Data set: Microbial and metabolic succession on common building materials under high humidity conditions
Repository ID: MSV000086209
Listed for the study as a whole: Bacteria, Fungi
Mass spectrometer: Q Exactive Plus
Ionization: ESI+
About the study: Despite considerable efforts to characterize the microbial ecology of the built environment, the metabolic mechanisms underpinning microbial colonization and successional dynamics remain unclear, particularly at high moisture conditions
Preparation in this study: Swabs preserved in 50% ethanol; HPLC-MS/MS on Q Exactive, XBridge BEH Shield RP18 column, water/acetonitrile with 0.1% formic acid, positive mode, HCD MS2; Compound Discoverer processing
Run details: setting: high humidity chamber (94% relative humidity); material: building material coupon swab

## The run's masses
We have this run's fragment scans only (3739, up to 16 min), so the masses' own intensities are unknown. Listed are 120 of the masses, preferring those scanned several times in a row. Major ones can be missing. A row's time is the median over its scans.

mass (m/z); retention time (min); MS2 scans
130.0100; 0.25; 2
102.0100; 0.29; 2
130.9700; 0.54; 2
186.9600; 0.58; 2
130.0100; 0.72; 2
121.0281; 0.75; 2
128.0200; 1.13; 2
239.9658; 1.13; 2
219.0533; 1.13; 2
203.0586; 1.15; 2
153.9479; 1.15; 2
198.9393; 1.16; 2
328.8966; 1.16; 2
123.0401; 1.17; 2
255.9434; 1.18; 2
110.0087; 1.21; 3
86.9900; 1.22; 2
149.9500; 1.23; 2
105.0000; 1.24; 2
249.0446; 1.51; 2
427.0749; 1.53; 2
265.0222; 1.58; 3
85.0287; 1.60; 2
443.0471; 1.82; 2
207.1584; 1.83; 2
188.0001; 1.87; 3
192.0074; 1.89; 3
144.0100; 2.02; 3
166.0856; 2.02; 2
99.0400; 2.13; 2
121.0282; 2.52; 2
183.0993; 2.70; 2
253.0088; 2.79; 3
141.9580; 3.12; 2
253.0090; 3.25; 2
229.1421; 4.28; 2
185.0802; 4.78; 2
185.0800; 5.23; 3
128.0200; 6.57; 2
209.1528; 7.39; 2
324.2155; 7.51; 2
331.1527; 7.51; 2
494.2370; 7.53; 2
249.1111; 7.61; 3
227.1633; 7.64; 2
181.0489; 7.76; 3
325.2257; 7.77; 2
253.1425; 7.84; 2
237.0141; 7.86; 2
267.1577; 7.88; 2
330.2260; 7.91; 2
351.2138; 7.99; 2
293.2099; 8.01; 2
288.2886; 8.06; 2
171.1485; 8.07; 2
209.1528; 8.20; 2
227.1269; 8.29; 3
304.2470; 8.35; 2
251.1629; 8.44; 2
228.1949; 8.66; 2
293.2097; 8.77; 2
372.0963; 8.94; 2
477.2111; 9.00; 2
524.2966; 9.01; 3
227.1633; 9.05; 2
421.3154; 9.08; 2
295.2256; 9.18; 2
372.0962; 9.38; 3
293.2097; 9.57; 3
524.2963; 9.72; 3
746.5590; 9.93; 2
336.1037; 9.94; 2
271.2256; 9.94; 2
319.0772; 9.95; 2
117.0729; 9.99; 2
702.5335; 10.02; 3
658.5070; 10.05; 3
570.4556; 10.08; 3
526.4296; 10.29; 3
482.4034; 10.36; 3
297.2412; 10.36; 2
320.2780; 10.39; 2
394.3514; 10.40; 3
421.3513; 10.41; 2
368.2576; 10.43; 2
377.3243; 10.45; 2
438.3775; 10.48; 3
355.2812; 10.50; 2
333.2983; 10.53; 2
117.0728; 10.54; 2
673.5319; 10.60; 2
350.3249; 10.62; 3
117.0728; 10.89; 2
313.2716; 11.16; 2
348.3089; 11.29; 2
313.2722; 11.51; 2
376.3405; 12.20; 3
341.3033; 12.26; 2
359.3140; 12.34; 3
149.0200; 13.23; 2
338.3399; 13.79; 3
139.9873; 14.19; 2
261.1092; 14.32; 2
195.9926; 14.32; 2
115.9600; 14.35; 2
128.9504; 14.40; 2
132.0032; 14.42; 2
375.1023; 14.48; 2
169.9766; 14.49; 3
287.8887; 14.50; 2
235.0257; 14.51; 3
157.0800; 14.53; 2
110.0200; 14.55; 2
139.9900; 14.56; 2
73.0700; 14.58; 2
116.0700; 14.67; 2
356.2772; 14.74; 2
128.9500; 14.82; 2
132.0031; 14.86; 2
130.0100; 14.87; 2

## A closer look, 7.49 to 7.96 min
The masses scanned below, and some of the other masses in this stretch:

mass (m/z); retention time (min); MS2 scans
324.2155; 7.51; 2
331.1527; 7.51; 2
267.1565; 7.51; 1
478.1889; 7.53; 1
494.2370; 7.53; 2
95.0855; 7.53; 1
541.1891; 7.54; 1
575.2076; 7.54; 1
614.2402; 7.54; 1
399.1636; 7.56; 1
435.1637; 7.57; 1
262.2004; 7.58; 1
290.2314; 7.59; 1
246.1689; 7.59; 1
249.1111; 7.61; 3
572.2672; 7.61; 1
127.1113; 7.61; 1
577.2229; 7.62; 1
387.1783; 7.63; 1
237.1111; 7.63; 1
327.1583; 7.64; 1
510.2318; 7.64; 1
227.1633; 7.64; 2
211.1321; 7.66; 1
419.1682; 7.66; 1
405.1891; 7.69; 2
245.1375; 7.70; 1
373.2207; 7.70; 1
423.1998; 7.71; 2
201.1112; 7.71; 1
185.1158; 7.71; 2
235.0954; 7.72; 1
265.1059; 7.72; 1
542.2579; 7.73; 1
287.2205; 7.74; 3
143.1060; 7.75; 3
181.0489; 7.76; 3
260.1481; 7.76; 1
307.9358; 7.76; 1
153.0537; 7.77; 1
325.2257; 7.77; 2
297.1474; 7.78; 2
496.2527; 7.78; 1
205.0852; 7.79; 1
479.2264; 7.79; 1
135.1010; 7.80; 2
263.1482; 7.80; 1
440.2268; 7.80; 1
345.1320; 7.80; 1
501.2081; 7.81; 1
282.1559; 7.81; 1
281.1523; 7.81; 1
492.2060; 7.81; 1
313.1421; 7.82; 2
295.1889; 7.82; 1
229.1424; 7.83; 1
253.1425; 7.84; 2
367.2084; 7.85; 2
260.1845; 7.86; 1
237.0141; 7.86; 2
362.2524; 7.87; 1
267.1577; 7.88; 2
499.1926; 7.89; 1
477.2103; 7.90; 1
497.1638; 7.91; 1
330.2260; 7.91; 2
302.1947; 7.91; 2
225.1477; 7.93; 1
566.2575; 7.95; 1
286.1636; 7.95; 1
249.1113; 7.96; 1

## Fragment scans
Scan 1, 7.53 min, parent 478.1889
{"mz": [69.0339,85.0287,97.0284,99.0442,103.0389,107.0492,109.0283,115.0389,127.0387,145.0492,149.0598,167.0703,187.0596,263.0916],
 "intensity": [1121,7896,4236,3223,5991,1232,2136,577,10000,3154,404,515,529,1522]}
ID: Likely formula C20H28O12 ([M+NH4]+, ion C20H32NO12+). Estimated probability 0.95.
Fragment ions: 187.0596 = C8H11O5+; 167.0703 = C9H11O3+; 149.0598 = C9H9O2+; 145.0492 = C6H9O4+; 127.0387 = C6H7O3+; 115.0389 = C5H7O3+; 109.0283 = C6H5O2+; 107.0492 = C7H7O+; 103.0389 = C4H7O3+; 99.0442 = C5H7O2+; 97.0284 = C5H5O2+; 85.0287 = C4H5O2+; 69.0339 = C4H5O+

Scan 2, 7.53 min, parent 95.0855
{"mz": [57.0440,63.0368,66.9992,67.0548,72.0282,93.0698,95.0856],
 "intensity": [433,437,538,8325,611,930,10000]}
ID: The ion is C7H11+. Estimated probability 0.99.
Fragment ions: 95.0856 = C7H11+ (precursor); 67.0548 = C5H7+

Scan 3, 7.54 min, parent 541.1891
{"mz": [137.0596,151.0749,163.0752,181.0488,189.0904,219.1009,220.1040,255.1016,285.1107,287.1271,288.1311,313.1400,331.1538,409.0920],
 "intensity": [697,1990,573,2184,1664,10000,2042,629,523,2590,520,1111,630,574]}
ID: Ion formula probably C23H34NaO13+. Another ion of the same compound would help confirm this. Estimated probability 0.53.
Fragment ions: 331.1538 = C19H23O5+; 313.1400 = C17H22NaO4+; 287.1271 = C17H19O4+; 255.1016 = C16H15O3+; 219.1009 = C13H15O3+; 189.0904 = C12H13O2+; 181.0488 = C9H9O4+; 163.0752 = C10H11O2+; 151.0749 = C9H11O2+; 137.0596 = C8H9O2+

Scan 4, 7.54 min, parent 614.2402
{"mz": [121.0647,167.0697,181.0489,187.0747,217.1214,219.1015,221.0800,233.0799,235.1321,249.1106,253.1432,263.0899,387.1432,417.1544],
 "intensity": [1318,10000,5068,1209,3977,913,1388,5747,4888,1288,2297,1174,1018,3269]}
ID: Likely formula C28H36O14 ([M+NH4]+, ion C28H40NO14+). Estimated probability 0.97. Likely class: Lignan glycosides.
Fragment ions: 417.1544 = C22H25O8+; 387.1432 = C21H23O7+; 263.0899 = C14H15O5+; 253.1432 = C14H21O4+; 249.1106 = C14H17O4+; 235.1321 = C14H19O3+; 233.0799 = C13H13O4+; 221.0800 = C12H13O4+; 219.1015 = C13H15O3+; 217.1214 = C14H17O2+; 187.0747 = C12H11O2+; 181.0489 = C9H9O4+; 167.0697 = C9H11O3+; 121.0647 = C8H9O+

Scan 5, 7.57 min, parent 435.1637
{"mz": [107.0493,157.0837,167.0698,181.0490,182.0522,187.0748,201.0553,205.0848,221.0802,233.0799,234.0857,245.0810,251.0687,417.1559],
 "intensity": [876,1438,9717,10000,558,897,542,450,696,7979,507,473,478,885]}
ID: Likely formula C22H26O9 ([M+H]+, ion C22H27O9+). Estimated probability 0.95. Likely class: Furanoid lignans.
Fragment ions: 417.1559 = C22H25O8+; 245.0810 = C14H13O4+; 233.0799 = C13H13O4+; 221.0802 = C12H13O4+; 205.0848 = C12H13O3+; 201.0553 = C12H9O3+; 187.0748 = C12H11O2+; 181.0490 = C9H9O4+; 167.0698 = C9H11O3+; 107.0493 = C7H7O+
Structure candidates for C22H26O9 [M+H]+, most likely first: Ciwujiatone, COc1cc(C(=O)C2COC(c3cc(OC)c(O)c(OC)c3)C2CO)cc(OC)c1O, p=45%; COc1cc(C2OCC3C2COC3(O)c2cc(OC)c(O)c(OC)c2)cc(OC)c1O (in silico), p=3%; not listed, p=52%

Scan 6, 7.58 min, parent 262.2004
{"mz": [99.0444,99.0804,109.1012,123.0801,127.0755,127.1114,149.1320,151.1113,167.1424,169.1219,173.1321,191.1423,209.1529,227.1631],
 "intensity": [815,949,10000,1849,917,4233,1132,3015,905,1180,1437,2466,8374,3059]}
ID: Likely formula C13H24O4 ([M+NH4]+, ion C13H28NO4+). Estimated probability 0.99.
Fragment ions: 227.1631 = C13H23O3+; 209.1529 = C13H21O2+; 191.1423 = C13H19O+; 173.1321 = C13H17+; 169.1219 = C10H17O2+; 167.1424 = C11H19O+; 151.1113 = C10H15O+; 149.1320 = C11H17+; 127.1114 = C8H15O+; 127.0755 = C7H11O2+; 123.0801 = C8H11O+; 109.1012 = C8H13+; 99.0804 = C6H11O+; 99.0444 = C5H7O2+
Structure candidates for C13H24O4 [M+NH4]+, most likely first: CC(=O)CCC(O)C1(C)CCC(C(C)(C)O)O1, p=11%; not listed, p=89%

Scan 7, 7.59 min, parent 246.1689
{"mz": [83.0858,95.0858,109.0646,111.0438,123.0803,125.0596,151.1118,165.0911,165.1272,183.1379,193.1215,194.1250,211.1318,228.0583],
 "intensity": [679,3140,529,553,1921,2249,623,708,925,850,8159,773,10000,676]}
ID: Likely formula C12H20O4 ([M+NH4]+, ion C12H24NO4+). Estimated probability 0.95.
Fragment ions: 211.1318 = C12H19O3+; 193.1215 = C12H17O2+; 183.1379 = C11H19O2+; 165.1272 = C11H17O+; 165.0911 = C10H13O2+; 151.1118 = C10H15O+; 125.0596 = C7H9O2+; 123.0803 = C8H11O+; 111.0438 = C6H7O2+; 109.0646 = C7H9O+; 95.0858 = C7H11+; 83.0858 = C6H11+

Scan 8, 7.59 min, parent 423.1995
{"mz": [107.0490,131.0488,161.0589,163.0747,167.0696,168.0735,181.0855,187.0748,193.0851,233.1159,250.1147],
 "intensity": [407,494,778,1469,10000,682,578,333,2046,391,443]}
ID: Tentatively 5,5'-Dimethoxysecoisolariciresinol, COc1cc(CC(CO)C(CO)Cc2cc(OC)c(O)c(OC)c2)cc(OC)c1O (C22H30O8, [M+H]+). Estimated probability 0.55. Likely class: Dibenzylbutane lignans.
Fragment ions: 193.0851 = C11H13O3+; 181.0855 = C10H13O3+; 167.0696 = C9H11O3+; 163.0747 = C10H11O2+; 161.0589 = C10H9O2+; 131.0488 = C9H7O+; 107.0490 = C7H7O+
Structure candidates for C22H30O8 [M+H]+, most likely first: 5,5'-Dimethoxysecoisolariciresinol, COc1cc(CC(CO)C(CO)Cc2cc(OC)c(O)c(OC)c2)cc(OC)c1O, p=55%; COc1cc(CC(O)C(O)CC(O)CCc2cc(OC)c(O)c(OC)c2)ccc1O, p=4%; not listed, p=41%

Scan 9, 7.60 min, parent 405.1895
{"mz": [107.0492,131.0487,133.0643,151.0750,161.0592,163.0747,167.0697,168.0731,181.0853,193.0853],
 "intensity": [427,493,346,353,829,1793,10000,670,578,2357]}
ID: Appears at about the same time as scan 8, and the two masses fit one molecule, C22H30O8, as [M+H]+ there and [M+H-H2O]+ here. So this ion is probably C22H29O7+.
Fragment ions: 193.0853 = C11H13O3+; 181.0853 = C10H13O3+; 167.0697 = C9H11O3+; 163.0747 = C10H11O2+; 161.0592 = C10H9O2+; 131.0487 = C9H7O+; 107.0492 = C7H7O+

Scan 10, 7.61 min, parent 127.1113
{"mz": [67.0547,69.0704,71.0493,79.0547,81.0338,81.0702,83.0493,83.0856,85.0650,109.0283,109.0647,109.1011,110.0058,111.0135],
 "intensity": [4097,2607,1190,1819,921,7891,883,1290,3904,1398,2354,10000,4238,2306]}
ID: The ion is C8H15O+. Estimated probability 1.00.
Fragment ions: 109.1011 = C8H13+; 85.0650 = C5H9O+; 83.0856 = C6H11+; 83.0493 = C5H7O+; 81.0702 = C6H9+; 79.0547 = C6H7+; 71.0493 = C4H7O+; 69.0704 = C5H9+; 67.0547 = C5H7+

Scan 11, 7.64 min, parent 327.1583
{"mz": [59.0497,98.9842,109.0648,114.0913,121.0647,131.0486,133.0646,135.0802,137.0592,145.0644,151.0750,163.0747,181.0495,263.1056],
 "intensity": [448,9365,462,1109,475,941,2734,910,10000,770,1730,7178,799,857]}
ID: The ion is C20H23O4+. Estimated probability 1.00.
Fragment ions: 263.1056 = C18H15O2+; 181.0495 = C9H9O4+; 163.0747 = C10H11O2+; 151.0750 = C9H11O2+; 145.0644 = C10H9O+; 137.0592 = C8H9O2+; 135.0802 = C9H11O+; 133.0646 = C9H9O+; 131.0486 = C9H7O+; 121.0647 = C8H9O+; 109.0648 = C7H9O+; 59.0497 = C3H7O+

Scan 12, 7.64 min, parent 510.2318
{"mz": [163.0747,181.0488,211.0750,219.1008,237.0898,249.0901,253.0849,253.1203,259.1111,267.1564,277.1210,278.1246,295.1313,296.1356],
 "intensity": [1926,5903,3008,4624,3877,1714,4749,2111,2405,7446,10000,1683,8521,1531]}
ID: Likely formula C25H32O10 ([M+NH4]+, ion C25H36NO10+). Estimated probability 0.98.
Fragment ions: 277.1210 = C19H17O2+; 259.1111 = C19H15O+; 253.0849 = C16H13O3+; 249.0901 = C17H13O2+; 237.0898 = C16H13O2+; 219.1008 = C13H15O3+; 211.0750 = C14H11O2+; 181.0488 = C9H9O4+; 163.0747 = C10H11O2+

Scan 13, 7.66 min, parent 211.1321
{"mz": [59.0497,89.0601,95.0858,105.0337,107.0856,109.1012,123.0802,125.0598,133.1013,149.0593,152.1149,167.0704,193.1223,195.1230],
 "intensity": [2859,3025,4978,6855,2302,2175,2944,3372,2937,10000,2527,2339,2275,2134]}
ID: The ion is C12H19O3+. Estimated probability 1.00.
Fragment ions: 193.1223 = C12H17O2+; 167.0704 = C9H11O3+; 149.0593 = C9H9O2+; 133.1013 = C10H13+; 125.0598 = C7H9O2+; 123.0802 = C8H11O+; 109.1012 = C8H13+; 107.0856 = C8H11+; 105.0337 = C7H5O+; 95.0858 = C7H11+; 59.0497 = C3H7O+

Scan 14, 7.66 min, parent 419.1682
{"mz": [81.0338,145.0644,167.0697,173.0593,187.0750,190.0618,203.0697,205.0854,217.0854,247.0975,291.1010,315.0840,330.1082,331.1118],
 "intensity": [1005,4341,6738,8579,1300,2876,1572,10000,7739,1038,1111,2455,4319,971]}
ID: Tentative: syringaresinol (C22H26O8, [M+H]+), COc1cc(C2OCC3C(c4cc(OC)c(O)c(OC)c4)OCC23)cc(OC)c1O, or a close isomer. (Furanoid lignans).
Fragment ions: 330.1082 = C18H18O6+•; 315.0840 = C17H15O6+; 217.0854 = C13H13O3+; 205.0854 = C12H13O3+; 203.0697 = C12H11O3+; 190.0618 = C11H10O3+•; 187.0750 = C12H11O2+; 173.0593 = C11H9O2+; 167.0697 = C9H11O3+; 145.0644 = C10H9O+

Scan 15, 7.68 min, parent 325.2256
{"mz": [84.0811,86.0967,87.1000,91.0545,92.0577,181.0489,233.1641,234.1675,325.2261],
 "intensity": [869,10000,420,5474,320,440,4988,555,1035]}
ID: [M]+, C21H29N2O, CC[N+](CC)(CC(=O)Nc1c(C)cccc1C)Cc1ccccc1, Denatonium [level 2]. Compound class: Organic acids and derivatives / Carboxylic acids and derivatives.
Fragment ions: 325.2261 = C21H29N2O+ (precursor); 233.1641 = C14H21N2O+; 91.0545 = C7H7+ benzyl/tropylium; 86.0967 = C5H12N+; 84.0811 = C5H10N+

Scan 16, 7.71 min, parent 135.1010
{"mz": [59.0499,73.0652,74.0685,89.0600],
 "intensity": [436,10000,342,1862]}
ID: Likely 2-(2-Ethoxyethoxy)ethanol, CCOCCOCCO (C6H14O3, [M+H]+). Estimated probability 0.80. Likely class: Organooxygen compounds.
Fragment ions: 89.0600 = C4H9O2+; 73.0652 = C4H9O+ (*CCOCC); 59.0499 = C3H7O+
Structure candidates for C6H14O3 [M+H]+, most likely first: 2-(2-Ethoxyethoxy)ethanol, CCOCCOCCO, p=80%; not listed, p=20%

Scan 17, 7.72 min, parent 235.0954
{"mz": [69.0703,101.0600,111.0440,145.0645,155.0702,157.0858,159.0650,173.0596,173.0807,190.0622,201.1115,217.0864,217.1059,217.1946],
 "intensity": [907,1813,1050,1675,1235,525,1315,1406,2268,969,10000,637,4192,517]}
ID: Ion formula probably C13H15O4+. Much of the strong signal is not assigned to this ion.

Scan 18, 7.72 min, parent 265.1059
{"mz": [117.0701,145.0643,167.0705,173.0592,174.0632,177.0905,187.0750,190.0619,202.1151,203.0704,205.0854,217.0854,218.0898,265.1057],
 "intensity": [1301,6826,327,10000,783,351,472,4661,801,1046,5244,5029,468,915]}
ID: The ion is C14H17O5+. Estimated probability 1.00.
Fragment ions: 265.1057 = C14H17O5+ (precursor); 217.0854 = C13H13O3+; 205.0854 = C12H13O3+; 203.0704 = C12H11O3+; 190.0619 = C11H10O3+•; 187.0750 = C12H11O2+; 173.0592 = C11H9O2+; 145.0643 = C10H9O+; 117.0701 = C9H9+

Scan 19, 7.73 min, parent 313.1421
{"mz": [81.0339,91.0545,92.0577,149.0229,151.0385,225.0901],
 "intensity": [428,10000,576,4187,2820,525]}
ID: Benzyl butyl phthalate, CCCCOC(=O)c1ccccc1C(=O)OCc1ccccc1 or a close isomer (C19H20O4, [M+H]+). Estimated probability 0.95. Likely class: Benzene and substituted derivatives.
Fragment ions: 225.0901 = C15H13O2+; 151.0385 = C8H7O3+; 149.0229 = C8H5O3+; 91.0545 = C7H7+; 81.0339 = C5H5O+
Structure candidates for C19H20O4 [M+H]+, most likely first: Benzyl butyl phthalate, CCCCOC(=O)c1ccccc1C(=O)OCc1ccccc1, p=47%; not listed, p=53%

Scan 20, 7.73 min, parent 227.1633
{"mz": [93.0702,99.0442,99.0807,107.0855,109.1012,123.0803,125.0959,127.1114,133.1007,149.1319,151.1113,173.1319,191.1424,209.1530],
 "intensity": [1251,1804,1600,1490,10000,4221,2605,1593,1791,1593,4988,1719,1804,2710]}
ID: Elutes with scan 6, and together they fit one molecule, C13H24O4, as [M+NH4]+ there and [M+H-H2O]+ here. The ion is then C13H23O3+.
Fragment ions: 209.1530 = C13H21O2+; 191.1424 = C13H19O+; 173.1319 = C13H17+; 151.1113 = C10H15O+; 149.1319 = C11H17+; 133.1007 = C10H13+; 127.1114 = C8H15O+; 123.0803 = C8H11O+; 109.1012 = C8H13+; 107.0855 = C8H11+; 99.0442 = C5H7O2+; 93.0702 = C7H9+

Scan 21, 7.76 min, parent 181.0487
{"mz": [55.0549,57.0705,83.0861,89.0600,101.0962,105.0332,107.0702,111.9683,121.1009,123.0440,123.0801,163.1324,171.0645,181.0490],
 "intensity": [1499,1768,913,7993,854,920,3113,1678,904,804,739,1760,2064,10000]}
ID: Ion formula probably C9H9O4+.

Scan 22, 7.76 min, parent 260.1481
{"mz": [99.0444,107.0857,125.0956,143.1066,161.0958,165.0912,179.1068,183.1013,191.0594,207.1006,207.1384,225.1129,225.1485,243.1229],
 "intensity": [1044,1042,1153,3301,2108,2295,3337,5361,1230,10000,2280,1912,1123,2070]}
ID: The ion is C12H22NO5+. Estimated probability 1.00.
Fragment ions: 243.1229 = C12H19O5+; 225.1129 = C12H17O4+; 207.1006 = C12H15O3+; 183.1013 = C10H15O3+; 179.1068 = C11H15O2+; 165.0912 = C10H13O2+; 161.0958 = C11H13O+; 143.1066 = C8H15O2+; 125.0956 = C8H13O+; 107.0857 = C8H11+; 99.0444 = C5H7O2+

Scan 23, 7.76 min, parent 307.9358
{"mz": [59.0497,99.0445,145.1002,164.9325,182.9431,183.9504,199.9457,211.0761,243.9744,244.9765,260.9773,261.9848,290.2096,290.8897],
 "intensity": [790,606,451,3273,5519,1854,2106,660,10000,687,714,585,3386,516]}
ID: Likely inorganic or metal-containing ion. Estimated probability 0.80.

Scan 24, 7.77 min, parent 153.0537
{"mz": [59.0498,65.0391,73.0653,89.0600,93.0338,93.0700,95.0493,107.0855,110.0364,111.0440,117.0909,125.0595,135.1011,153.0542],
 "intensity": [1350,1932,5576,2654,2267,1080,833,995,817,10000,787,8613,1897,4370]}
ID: The ion is C8H9O3+. Estimated probability 1.00.
Fragment ions: 153.0542 = C8H9O3+ (precursor); 125.0595 = C7H9O2+; 111.0440 = C6H7O2+; 95.0493 = C6H7O+; 93.0338 = C6H5O+; 65.0391 = C5H5+

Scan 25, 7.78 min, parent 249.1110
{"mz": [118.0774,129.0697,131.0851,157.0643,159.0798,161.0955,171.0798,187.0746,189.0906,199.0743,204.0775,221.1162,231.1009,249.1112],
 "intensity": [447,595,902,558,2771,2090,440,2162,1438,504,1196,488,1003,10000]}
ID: The ion is C14H17O4+. Estimated probability 1.00.
Fragment ions: 249.1112 = C14H17O4+ (precursor); 231.1009 = C14H15O3+; 221.1162 = C13H17O3+; 204.0775 = C12H12O3+•; 199.0743 = C13H11O2+; 189.0906 = C12H13O2+; 187.0746 = C12H11O2+; 171.0798 = C12H11O+; 161.0955 = C11H13O+; 159.0798 = C11H11O+; 157.0643 = C11H9O+; 131.0851 = C10H11+; 129.0697 = C10H9+; 118.0774 = C9H10+•

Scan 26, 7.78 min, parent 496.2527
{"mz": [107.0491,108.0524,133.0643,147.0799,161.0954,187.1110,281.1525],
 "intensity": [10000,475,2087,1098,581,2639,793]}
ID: [M+NH4]+ of C25H34O9; a weak lead is OCC1OC(OC(CCc2ccc(O)cc2)CC(O)CCc2ccc(O)cc2)C(O)C(O)C1O or something close to it. Estimated probability 0.52.
Fragment ions: 187.1110 = C13H15O+; 161.0954 = C11H13O+; 147.0799 = C10H11O+; 133.0643 = C9H9O+; 107.0491 = C7H7O+

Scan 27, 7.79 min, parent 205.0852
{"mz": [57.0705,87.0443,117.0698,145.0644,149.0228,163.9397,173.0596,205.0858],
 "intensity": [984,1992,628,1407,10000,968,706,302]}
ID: Tentatively Monobutyl phthalate, CCCCOC(=O)c1ccccc1C(=O)O (C12H14O4, [M+H-H2O]+). Estimated probability 0.64.
Fragment ions: 205.0858 = C12H13O3+ (precursor); 173.0596 = C11H9O2+; 149.0228 = C8H5O3+; 145.0644 = C10H9O+; 117.0698 = C9H9+; 87.0443 = C4H7O2+; 57.0705 = C4H9+
Structure candidates for C12H14O4 [M+H-H2O]+, most likely first: Monobutyl phthalate, CCCCOC(=O)c1ccccc1C(=O)O, p=64%; not listed, p=36%

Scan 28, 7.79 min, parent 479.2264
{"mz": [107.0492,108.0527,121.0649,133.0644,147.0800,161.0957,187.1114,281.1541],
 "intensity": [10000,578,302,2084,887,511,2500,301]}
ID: Elutes with scan 26, and together they fit one molecule, C25H34O9, as [M+NH4]+ there and [M+H]+ here. [M+H]+ of C25H34O9; a weak lead is OCC1OC(OC(CCc2ccc(O)cc2)CC(O)CCc2ccc(O)cc2)C(O)C(O)C1O or something close to it. Estimated probability 0.61.
Fragment ions: 187.1114 = C13H15O+; 161.0957 = C11H13O+; 147.0800 = C10H11O+; 133.0644 = C9H9O+; 107.0492 = C7H7O+

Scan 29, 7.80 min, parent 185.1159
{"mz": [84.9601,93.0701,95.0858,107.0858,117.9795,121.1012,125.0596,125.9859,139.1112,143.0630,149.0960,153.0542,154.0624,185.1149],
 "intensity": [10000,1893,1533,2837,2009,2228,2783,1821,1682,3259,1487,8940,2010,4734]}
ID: The ion is C10H17O3+. A better scan would help confirm this. Much of the strong signal is not assigned to this ion.

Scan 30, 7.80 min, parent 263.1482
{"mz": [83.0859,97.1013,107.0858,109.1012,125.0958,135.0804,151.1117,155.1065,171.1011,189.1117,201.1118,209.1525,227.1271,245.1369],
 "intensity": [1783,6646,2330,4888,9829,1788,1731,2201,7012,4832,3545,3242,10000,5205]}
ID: Likely the lipid MG 9:1;O2 (C12H22O6, [M+H]+). Estimated probability 0.76.
Fragment ions: 245.1369 = C12H21O5+; 227.1271 = C12H19O4+; 201.1118 = C10H17O4+; 189.1117 = C9H17O4+; 171.1011 = C9H15O3+; 155.1065 = C9H15O2+; 151.1117 = C10H15O+; 135.0804 = C9H11O+; 125.0958 = C8H13O+; 109.1012 = C8H13+; 107.0858 = C8H11+; 97.1013 = C7H13+; 83.0859 = C6H11+

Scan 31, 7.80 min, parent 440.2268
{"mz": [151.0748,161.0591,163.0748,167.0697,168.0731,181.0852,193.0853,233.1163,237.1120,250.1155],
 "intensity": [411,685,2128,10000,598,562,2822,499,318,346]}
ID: Tentatively 5,5'-Dimethoxysecoisolariciresinol, COc1cc(CC(CO)C(CO)Cc2cc(OC)c(O)c(OC)c2)cc(OC)c1O (C22H30O8, [M+NH4]+). Estimated probability 0.53. Likely class: Dibenzylbutane lignans.
Fragment ions: 233.1163 = C14H17O3+; 193.0853 = C11H13O3+; 181.0852 = C10H13O3+; 167.0697 = C9H11O3+; 163.0748 = C10H11O2+; 161.0591 = C10H9O2+; 151.0748 = C9H11O2+
Structure candidates for C22H30O8 [M+NH4]+, most likely first: 5,5'-Dimethoxysecoisolariciresinol, COc1cc(CC(CO)C(CO)Cc2cc(OC)c(O)c(OC)c2)cc(OC)c1O, p=53%; not listed, p=47%

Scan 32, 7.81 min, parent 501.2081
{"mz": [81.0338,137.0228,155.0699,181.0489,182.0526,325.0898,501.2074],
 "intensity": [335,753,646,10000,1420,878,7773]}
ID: Comes out with scan 26, and the two masses fit one molecule, C25H34O9, as [M+NH4]+ there and [M+Na]+ here. [M+Na]+ of C25H34O9; a weak lead is OCC1OC(OC(CCc2ccc(O)cc2)CC(O)CCc2ccc(O)cc2)C(O)C(O)C1O or something close to it. Another ion of the same compound would help confirm this. Estimated probability 0.56.
Fragment ions: 501.2074 = C25H34NaO9+ (precursor); 181.0489 = C9H9O4+; 155.0699 = C8H11O3+; 137.0228 = C7H5O3+

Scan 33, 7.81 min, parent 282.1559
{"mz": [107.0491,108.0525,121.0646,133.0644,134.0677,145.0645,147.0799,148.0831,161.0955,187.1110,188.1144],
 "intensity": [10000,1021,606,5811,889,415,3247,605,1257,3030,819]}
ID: No confident match or formula.

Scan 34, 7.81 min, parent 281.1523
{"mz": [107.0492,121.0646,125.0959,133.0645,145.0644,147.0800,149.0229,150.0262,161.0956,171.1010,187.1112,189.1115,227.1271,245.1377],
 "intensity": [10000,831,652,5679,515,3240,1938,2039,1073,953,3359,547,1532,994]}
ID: Ion formula probably C19H21O2+. This spectrum alone may not be enough to confirm it. Estimated probability 0.62.
Fragment ions: 187.1112 = C13H15O+; 161.0956 = C11H13O+; 147.0800 = C10H11O+; 145.0644 = C10H9O+; 133.0645 = C9H9O+; 125.0959 = C8H13O+; 121.0646 = C8H9O+; 107.0492 = C7H7O+

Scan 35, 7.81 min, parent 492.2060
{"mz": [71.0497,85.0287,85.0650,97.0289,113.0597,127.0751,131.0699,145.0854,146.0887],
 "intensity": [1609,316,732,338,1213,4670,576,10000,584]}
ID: Likely formula C21H30O12 ([M+NH4]+, ion C21H34NO12+). Estimated probability 0.92.
Fragment ions: 145.0854 = C7H13O3+; 131.0699 = C6H11O3+; 127.0751 = C7H11O2+; 113.0597 = C6H9O2+; 85.0650 = C5H9O+; 71.0497 = C4H7O+

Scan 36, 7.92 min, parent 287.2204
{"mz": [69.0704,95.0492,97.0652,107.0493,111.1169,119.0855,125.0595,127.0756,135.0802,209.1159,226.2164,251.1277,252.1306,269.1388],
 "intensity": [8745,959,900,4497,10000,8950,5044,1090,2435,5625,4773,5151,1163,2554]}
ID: Tentatively 2,2,4-Trimethyl-1,3-pentadienol diisobutyrate, CC(C)C(=O)OCC(C)(C)C(OC(=O)C(C)C)C(C)C (C16H30O4, [M+H]+). Estimated probability 0.58.
Fragment ions: 135.0802 = C9H11O+; 127.0756 = C7H11O2+; 125.0595 = C7H9O2+; 119.0855 = C9H11+; 111.1169 = C8H15+; 107.0493 = C7H7O+; 97.0652 = C6H9O+; 95.0492 = C6H7O+; 69.0704 = C5H9+
Structure candidates for C16H30O4 [M+H]+, most likely first: 2,2,4-Trimethyl-1,3-pentadienol diisobutyrate, CC(C)C(=O)OCC(C)(C)C(OC(=O)C(C)C)C(C)C, p=58%; CCC(CC)CC1(C)CC(CC)C(CC(=O)OC)OO1, p=7%; 2,4,4-trimethylpentane-1,3-diyl bis(2-methylpropanoate), CC(C)C(=O)OCC(C)C(OC(=O)C(C)C)C(C)(C)C, p=5%; not listed, p=30%

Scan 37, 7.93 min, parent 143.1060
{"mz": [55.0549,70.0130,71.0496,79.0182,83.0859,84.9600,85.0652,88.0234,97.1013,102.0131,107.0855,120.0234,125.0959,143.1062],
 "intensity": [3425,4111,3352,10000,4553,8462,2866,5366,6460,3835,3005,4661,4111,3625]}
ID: Likely formula C8H14O2 ([M+H]+, ion C8H15O2+).

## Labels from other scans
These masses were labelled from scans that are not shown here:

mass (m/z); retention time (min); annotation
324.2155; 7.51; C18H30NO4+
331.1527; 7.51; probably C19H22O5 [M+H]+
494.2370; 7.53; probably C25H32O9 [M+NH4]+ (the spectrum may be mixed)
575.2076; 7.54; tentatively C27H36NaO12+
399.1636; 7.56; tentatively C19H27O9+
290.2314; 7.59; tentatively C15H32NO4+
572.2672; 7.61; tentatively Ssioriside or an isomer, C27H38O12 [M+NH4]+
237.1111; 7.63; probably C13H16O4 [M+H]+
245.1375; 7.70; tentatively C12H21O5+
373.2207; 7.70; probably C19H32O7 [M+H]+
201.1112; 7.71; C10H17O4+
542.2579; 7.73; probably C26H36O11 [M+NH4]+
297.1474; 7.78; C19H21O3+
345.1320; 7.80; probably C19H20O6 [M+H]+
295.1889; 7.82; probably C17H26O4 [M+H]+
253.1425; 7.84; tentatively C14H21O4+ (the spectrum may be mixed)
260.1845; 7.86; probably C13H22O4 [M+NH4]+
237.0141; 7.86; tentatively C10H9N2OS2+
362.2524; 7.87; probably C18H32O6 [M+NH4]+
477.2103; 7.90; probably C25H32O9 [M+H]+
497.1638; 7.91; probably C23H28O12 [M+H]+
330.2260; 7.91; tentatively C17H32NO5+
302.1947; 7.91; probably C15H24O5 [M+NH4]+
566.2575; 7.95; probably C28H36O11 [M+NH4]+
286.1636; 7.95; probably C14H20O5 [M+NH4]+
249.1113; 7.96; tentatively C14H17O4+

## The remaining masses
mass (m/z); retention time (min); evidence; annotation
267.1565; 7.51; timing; probably [M+Na]+ of the molecule that gives 262.2004 (C13H24O4)
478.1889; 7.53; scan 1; probably C20H28O12 [M+NH4]+
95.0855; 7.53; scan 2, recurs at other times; C7H11+ (perhaps background, or a peak's tail)
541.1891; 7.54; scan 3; tentatively C23H34NaO13+
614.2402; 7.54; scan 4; probably C28H36O14 [M+NH4]+
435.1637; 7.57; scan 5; probably C22H26O9 [M+H]+
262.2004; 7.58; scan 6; probably C13H24O4 [M+NH4]+
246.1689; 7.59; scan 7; probably C12H20O4 [M+NH4]+
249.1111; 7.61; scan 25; C14H17O4+
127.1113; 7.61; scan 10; C8H15O+
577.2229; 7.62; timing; probably [M+Na]+ of the molecule that gives 572.2672 (tentatively Ssioriside or an isomer)
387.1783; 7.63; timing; probably [M+H-2H2O]+ of the molecule that gives 423.1998 (tentatively 5,5'-Dimethoxysecoisolariciresinol)
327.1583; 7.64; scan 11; C20H23O4+
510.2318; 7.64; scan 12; probably C25H32O10 [M+NH4]+
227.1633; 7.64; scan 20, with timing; probably [M+H-H2O]+ of the molecule that gives 262.2004 (C13H24O4)
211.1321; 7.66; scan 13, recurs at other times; C12H19O3+ (perhaps background, or a peak's tail)
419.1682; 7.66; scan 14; tentatively syringaresinol or an isomer, C22H26O8 [M+H]+
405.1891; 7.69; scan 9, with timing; probably [M+H-H2O]+ of the molecule that gives 423.1998 (tentatively 5,5'-Dimethoxysecoisolariciresinol)
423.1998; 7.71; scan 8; tentatively 5,5'-Dimethoxysecoisolariciresinol, C22H30O8 [M+H]+
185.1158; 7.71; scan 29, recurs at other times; probably C10H17O3+ (the spectrum may be mixed) (perhaps background, or a peak's tail)
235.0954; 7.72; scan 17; tentatively C13H15O4+ (the spectrum may be mixed)
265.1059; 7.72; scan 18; C14H17O5+
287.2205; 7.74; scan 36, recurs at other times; tentatively 2,2,4-Trimethyl-1,3-pentadienol diisobutyrate, C16H30O4 [M+H]+, usually a lab contaminant (perhaps background, or a peak's tail)
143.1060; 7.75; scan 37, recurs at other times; probably C8H14O2 [M+H]+ (perhaps background, or a peak's tail)
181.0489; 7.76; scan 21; tentatively C9H9O4+
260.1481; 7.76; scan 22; C12H22NO5+
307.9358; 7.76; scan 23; probably an inorganic or metal-containing ion
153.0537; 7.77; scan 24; C8H9O3+
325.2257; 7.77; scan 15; putatively Denatonium, C21H29N2O [M]+, usually a lab contaminant
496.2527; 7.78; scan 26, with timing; probably [M+NH4]+ of the molecule that gives 479.2264 (C25H34O9)
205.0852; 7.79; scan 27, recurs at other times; tentatively Monobutyl phthalate, C12H14O4 [M+H-H2O]+, usually a lab contaminant (perhaps background, or a peak's tail)
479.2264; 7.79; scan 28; tentatively OCC1OC(OC(CCc2ccc(O)cc2)CC(O)CCc2ccc(O)cc2)C(O)C(O)C1O or an isomer, C25H34O9 [M+H]+
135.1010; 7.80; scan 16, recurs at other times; likely 2-(2-Ethoxyethoxy)ethanol, C6H14O3 [M+H]+, usually a lab contaminant (perhaps background, or a peak's tail)
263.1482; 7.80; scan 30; likely MG 9:1;O2, C12H22O6 [M+H]+
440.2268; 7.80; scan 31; tentatively 5,5'-Dimethoxysecoisolariciresinol, C22H30O8 [M+NH4]+
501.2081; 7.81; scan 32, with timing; probably [M+Na]+ of the molecule that gives 479.2264 (C25H34O9)
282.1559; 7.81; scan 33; unlabelled
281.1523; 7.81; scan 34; tentatively C19H21O2+
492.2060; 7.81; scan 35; probably C21H30O12 [M+NH4]+
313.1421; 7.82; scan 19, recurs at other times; Benzyl butyl phthalate or an isomer, C19H20O4 [M+H]+, usually a lab contaminant (perhaps background, or a peak's tail)
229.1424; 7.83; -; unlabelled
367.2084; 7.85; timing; probably [M+Na]+ of the molecule that gives 362.2524 (C18H32O6)
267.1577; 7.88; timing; probably [M+H-H2O]+ of the molecule that gives 302.1947 (C15H24O5)
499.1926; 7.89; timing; probably [M+Na]+ of the molecule that gives 477.2103 (C25H32O9)
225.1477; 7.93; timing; probably [M+H-H2O]+ of the molecule that gives 260.1845 (C13H22O4)

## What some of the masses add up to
- At 7.58 min, 3 masses probably come from one molecule, C13H24O4: 262.2004 [M+NH4]+, 267.1565 [M+Na]+ and 227.1633 [M+H-H2O]+.
- At 7.61 min, 2 masses probably come from one molecule, tentatively Ssioriside or an isomer (C27H38O12): 572.2672 [M+NH4]+ and 577.2229 [M+Na]+.
- At 7.71 min, 3 masses probably come from one molecule, tentatively 5,5'-Dimethoxysecoisolariciresinol (C22H30O8): 423.1998 [M+H]+, 405.1891 [M+H-H2O]+ and 387.1783 [M+H-2H2O]+.
- At 7.79 min, 3 masses probably come from one molecule, tentatively OCC1OC(OC(CCc2ccc(O)cc2)CC(O)CCc2ccc(O)cc2)C(O)C(O)C1O or an isomer (C25H34O9): 479.2264 [M+H]+, 501.2081 [M+Na]+ and 496.2527 [M+NH4]+.
- At 7.86 min, 2 masses probably come from one molecule, C13H22O4: 260.1845 [M+NH4]+ and 225.1477 [M+H-H2O]+.
- At 7.87 min, 2 masses probably come from one molecule, C18H32O6: 362.2524 [M+NH4]+ and 367.2084 [M+Na]+.
- At 7.90 min, 2 masses probably come from one molecule, C25H32O9: 477.2103 [M+H]+ and 499.1926 [M+Na]+.
- At 7.91 min, 2 masses probably come from one molecule, C15H24O5: 302.1947 [M+NH4]+ and 267.1577 [M+H-H2O]+.